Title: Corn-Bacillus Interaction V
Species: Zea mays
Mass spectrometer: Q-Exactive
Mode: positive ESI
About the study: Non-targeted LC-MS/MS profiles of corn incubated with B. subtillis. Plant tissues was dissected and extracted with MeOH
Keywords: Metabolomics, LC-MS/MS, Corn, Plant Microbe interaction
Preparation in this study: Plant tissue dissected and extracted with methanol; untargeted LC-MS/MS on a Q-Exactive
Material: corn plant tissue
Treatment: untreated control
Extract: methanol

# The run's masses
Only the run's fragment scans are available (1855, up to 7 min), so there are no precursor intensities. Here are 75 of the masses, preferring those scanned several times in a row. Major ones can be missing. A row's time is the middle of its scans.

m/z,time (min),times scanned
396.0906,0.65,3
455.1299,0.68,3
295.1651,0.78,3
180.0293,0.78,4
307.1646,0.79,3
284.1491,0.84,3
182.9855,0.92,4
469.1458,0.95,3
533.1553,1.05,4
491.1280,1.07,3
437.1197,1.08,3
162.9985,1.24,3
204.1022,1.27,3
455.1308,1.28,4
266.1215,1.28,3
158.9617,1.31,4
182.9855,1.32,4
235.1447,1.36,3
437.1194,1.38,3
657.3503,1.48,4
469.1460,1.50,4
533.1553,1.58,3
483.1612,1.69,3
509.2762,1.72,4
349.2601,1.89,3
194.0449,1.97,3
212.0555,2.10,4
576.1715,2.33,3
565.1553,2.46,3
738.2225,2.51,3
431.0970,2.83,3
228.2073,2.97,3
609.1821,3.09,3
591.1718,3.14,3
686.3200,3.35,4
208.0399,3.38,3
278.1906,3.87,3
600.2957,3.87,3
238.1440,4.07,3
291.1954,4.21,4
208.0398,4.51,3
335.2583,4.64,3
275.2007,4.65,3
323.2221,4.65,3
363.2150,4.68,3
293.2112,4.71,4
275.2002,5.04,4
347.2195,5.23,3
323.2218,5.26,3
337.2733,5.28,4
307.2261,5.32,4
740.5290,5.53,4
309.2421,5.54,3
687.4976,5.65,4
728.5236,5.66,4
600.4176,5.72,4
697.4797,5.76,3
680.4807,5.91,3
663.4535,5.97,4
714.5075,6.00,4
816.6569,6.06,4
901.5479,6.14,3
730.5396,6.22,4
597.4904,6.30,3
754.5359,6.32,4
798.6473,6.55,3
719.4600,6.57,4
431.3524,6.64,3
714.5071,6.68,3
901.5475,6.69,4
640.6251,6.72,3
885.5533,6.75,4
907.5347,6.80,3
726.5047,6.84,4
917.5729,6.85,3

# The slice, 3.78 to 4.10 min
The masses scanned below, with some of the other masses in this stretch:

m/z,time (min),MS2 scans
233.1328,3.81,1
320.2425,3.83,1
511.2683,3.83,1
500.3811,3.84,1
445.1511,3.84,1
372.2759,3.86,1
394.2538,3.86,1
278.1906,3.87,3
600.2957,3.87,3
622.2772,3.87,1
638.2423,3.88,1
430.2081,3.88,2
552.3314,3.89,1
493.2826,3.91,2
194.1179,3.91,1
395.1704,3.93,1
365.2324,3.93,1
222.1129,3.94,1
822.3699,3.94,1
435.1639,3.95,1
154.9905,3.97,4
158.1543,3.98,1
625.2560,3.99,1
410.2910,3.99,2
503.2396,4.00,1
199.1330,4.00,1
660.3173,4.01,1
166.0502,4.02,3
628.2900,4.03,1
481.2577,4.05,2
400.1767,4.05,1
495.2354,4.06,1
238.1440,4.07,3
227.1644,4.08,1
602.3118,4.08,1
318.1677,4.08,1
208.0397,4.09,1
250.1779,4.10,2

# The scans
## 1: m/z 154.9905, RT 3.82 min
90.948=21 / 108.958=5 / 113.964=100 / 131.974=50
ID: Reads as inorganic or metal-containing ion. (p = 0.80)

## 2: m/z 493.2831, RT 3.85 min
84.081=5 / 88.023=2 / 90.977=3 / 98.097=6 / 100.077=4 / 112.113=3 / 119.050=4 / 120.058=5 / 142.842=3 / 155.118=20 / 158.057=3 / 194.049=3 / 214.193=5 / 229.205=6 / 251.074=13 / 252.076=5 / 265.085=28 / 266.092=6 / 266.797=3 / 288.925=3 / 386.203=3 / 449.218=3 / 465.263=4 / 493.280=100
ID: Tentatively O=C1C2c3cc(ccc3OC2c2ccc(O)cc2)C2CC(O)=NCCCN1CCCCNCCCN2 or a related isomer (C28H36N4O4, [M+H]+). (p = 0.51).
Peak formulas, by exact mass:
84.081 C5H10N+
98.097 C6H12N+
100.077 C5H10NO+
112.113 C7H14N+
119.050 C8H7O+
155.118 C8H15N2O+
158.057 C5H8N3O3+
265.085 C17H13O3+
266.092 C15H12N3O2+
449.218 C25H29N4O4+
465.263 C27H35N3O4+•
493.280 C28H37N4O4+ (precursor)
Ranked candidates for C28H36N4O4 [M+H]+:
O=C1C2c3cc(ccc3OC2c2ccc(O)cc2)C2CC(O)=NCCCN1CCCCNCCCN2 (0.37)
O=C1CC2NCCCCNCCCN(CCCN1)C(=O)C1c3cc2ccc3OC1c1ccc(O)cc1 (0.08)
O=C1CC2NCCCNCCCCN(CCCN1)C(=O)C=Cc1ccc(O)c(c1)Oc1ccc2cc1 (0.08)
O=C1CC2NCCCNCCCCN(CCCN1)C(=O)C1c3c(cccc32)OC1c1ccc(O)cc1 (0.06)
not listed (0.41)

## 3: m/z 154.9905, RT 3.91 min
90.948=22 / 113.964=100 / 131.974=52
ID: Reads as inorganic or metal-containing ion. (p = 0.80)

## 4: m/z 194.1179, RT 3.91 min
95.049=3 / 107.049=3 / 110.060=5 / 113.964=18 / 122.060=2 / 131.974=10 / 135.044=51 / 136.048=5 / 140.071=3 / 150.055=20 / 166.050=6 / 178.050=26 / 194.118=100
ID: Ion C11H16NO2+, likely [M+H]+ of C11H15NO2; structure open. (p = 0.74).
Peak formulas, by exact mass:
95.049 C6H7O+
107.049 C7H7O+
110.060 C6H8NO+
122.060 C7H8NO+
135.044 C8H7O2+
140.071 C7H10NO2+
150.055 C8H8NO2+
194.118 C11H16NO2+ (precursor)

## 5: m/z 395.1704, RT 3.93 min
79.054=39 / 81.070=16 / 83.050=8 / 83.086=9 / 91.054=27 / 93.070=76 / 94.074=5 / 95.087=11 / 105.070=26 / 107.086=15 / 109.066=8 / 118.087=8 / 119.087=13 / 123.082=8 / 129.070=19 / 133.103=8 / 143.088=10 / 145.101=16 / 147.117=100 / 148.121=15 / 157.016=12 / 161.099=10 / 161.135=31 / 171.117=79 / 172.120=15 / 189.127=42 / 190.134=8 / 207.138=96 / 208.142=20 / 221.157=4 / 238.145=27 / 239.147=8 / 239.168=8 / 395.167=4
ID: Low-mass fragments fit 171.117 C13H15+, 147.117 C11H15+, 145.101 C11H13+, 129.070 C10H9+, 107.086 C8H11+, 105.070 C8H9+, 93.070 C7H9+, 91.054 C7H7+, 81.070 C6H9+, 79.054 C6H7+. No formula scored well. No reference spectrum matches.

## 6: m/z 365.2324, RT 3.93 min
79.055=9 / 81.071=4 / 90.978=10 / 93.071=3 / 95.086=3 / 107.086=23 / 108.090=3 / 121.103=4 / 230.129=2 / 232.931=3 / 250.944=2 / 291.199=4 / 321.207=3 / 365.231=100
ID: Ion formula probably C21H33O5+. (p = 0.85).
Peak formulas, by exact mass:
79.055 C6H7+
81.071 C6H9+
95.086 C7H11+
107.086 C8H11+
321.207 C19H29O4+
365.231 C21H33O5+ (precursor)

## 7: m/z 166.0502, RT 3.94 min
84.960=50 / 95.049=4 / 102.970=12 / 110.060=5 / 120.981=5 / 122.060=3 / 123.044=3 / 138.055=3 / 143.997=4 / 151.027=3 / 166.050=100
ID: Reads as calcium adduct ion (CaC2H12N3O3+). (p = 0.59)

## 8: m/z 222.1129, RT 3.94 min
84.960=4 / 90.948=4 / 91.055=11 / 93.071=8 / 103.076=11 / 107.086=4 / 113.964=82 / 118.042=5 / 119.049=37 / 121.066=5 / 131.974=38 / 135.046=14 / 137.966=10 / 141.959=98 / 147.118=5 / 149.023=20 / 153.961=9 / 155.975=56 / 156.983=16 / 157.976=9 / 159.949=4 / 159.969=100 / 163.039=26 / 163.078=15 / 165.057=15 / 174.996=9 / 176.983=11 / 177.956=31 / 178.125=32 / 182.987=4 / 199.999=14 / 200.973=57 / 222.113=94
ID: Ion formula probably C12H16NO3+. This scan alone may not settle the call. Some main peaks are unassigned, so the spectrum may be mixed.

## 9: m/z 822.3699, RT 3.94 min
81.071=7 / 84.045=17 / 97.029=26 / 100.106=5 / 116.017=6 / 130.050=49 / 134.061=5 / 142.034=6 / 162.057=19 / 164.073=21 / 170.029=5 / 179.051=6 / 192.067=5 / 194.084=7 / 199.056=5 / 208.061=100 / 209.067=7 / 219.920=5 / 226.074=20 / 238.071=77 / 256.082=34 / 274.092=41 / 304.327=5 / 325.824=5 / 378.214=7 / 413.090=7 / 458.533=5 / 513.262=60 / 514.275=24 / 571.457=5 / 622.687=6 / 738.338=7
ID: Low-mass fragments fit 130.050 C5H8NO3+, 84.045 C4H6NO+, 81.071 C6H9+. No formula scored well. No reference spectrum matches.

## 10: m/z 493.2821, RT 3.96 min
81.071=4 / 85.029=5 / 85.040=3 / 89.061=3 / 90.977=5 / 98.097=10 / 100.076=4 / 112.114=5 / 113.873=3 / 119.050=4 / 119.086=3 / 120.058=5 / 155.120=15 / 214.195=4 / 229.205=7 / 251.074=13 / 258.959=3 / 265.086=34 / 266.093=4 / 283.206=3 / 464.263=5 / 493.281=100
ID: Tentatively O=C1C2c3cc(ccc3OC2c2ccc(O)cc2)C2CC(O)=NCCCN1CCCCNCCCN2 or a related isomer (C28H36N4O4, [M+H]+). (p = 0.51).
Peak formulas, by exact mass:
81.071 C6H9+
85.029 C4H5O2+
85.040 C3H5N2O+
98.097 C6H12N+
100.076 C5H10NO+
119.050 C8H7O+
119.086 C9H11+
120.058 C8H8O+•
265.086 C17H13O3+
266.093 C15H12N3O2+
283.206 C20H27O+
493.281 C28H37N4O4+ (precursor)
Ranked candidates for C28H36N4O4 [M+H]+:
O=C1C2c3cc(ccc3OC2c2ccc(O)cc2)C2CC(O)=NCCCN1CCCCNCCCN2 (0.35)
O=C1CC2NCCCNCCCCN(CCCN1)C(=O)C=Cc1ccc(O)c(c1)Oc1ccc2cc1 (0.12)
O=C1CC2NCCCNCCCCN(CCCN1)C(=O)C1c3c(cccc32)OC1c1ccc(O)cc1 (0.11)
O=C1CC2NCCCCNCCCN(CCCN1)C(=O)C1c3cc2ccc3OC1c1ccc(O)cc1 (0.06)
not listed (0.36)

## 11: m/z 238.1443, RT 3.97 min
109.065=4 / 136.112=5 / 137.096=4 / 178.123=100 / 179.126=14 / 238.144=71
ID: Ion C13H20NO3+, likely [M+H]+ of C13H19NO3; structure open. (p = 0.77).
Peak formulas, by exact mass:
109.065 C7H9O+
136.112 C9H14N+
137.096 C9H13O+
178.123 C11H16NO+
238.144 C13H20NO3+ (precursor)

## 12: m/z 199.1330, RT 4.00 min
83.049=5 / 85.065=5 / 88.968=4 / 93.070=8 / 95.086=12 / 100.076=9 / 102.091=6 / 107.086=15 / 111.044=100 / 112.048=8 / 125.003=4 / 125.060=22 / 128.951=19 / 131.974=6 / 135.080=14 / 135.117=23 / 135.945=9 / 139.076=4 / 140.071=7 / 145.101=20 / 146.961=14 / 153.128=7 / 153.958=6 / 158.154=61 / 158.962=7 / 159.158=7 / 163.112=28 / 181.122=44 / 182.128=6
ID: Ion C11H19O3+, likely [M+H]+ of C11H18O3; structure open. (p = 0.92).
Peak formulas, by exact mass:
83.049 C5H7O+
85.065 C5H9O+
93.070 C7H9+
95.086 C7H11+
107.086 C8H11+
111.044 C6H7O2+
125.060 C7H9O2+
135.080 C9H11O+
135.117 C10H15+
139.076 C8H11O2+
145.101 C11H13+
153.128 C10H17O+
163.112 C11H15O+
181.122 C11H17O2+

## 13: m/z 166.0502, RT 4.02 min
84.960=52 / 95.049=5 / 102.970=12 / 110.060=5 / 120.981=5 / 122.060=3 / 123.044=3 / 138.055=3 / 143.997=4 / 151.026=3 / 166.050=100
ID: Reads as calcium adduct ion (CaC2H12N3O3+). (p = 0.59)

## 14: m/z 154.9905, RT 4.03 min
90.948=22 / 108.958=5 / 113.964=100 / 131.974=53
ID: Reads as inorganic or metal-containing ion. (p = 0.80)

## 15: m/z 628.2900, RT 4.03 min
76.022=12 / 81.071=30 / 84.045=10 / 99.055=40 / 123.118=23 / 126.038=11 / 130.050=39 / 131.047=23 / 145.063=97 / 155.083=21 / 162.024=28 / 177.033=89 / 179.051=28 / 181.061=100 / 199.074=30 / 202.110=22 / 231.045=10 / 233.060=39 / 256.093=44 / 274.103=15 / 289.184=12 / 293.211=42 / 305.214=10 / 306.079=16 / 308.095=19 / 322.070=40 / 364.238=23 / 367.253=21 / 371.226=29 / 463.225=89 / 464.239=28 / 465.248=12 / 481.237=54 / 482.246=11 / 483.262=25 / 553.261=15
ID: Low-mass fragments fit 130.050 C5H8NO3+, 99.055 C4H7N2O+, 84.045 C4H6NO+. No formula scored well. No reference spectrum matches.

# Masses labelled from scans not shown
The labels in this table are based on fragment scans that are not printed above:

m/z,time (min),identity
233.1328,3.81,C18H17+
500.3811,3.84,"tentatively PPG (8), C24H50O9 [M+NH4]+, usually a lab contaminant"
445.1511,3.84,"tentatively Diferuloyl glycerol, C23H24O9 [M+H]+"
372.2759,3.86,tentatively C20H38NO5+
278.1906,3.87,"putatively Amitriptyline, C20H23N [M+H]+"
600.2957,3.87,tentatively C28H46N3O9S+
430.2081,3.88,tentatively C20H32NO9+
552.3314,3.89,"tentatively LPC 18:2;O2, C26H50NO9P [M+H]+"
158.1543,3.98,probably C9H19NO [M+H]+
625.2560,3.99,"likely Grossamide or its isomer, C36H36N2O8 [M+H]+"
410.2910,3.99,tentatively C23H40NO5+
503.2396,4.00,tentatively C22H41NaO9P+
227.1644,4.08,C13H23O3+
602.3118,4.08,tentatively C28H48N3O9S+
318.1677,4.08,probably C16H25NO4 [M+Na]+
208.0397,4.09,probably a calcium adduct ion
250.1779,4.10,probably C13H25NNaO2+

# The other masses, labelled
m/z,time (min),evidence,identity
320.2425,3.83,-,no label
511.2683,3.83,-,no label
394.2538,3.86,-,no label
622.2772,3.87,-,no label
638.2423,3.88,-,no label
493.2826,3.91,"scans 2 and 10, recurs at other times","tentatively O=C1C2c3cc(ccc3OC2c2ccc(O)cc2)C2CC(O)=NCCCN1CCCCNCCCN2 or an isomer, C28H36N4O4 [M+H]+ (perhaps background, or a peak's tail)"
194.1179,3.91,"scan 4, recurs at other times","probably C11H15NO2 [M+H]+ (perhaps background, or a peak's tail)"
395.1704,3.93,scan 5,no label
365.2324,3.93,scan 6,tentatively C21H33O5+
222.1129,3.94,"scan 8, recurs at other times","tentatively C12H16NO3+ (the spectrum may be mixed) (perhaps background, or a peak's tail)"
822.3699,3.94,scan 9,no label
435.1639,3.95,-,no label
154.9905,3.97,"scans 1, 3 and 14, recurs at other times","probably an inorganic or metal-containing ion (perhaps background, or a peak's tail)"
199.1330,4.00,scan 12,probably C11H18O3 [M+H]+
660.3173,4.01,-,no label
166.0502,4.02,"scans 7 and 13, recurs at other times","probably a calcium adduct ion (perhaps background, or a peak's tail)"
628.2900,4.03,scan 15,no label
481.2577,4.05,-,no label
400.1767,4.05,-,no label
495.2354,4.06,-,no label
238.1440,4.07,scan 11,probably C13H19NO3 [M+H]+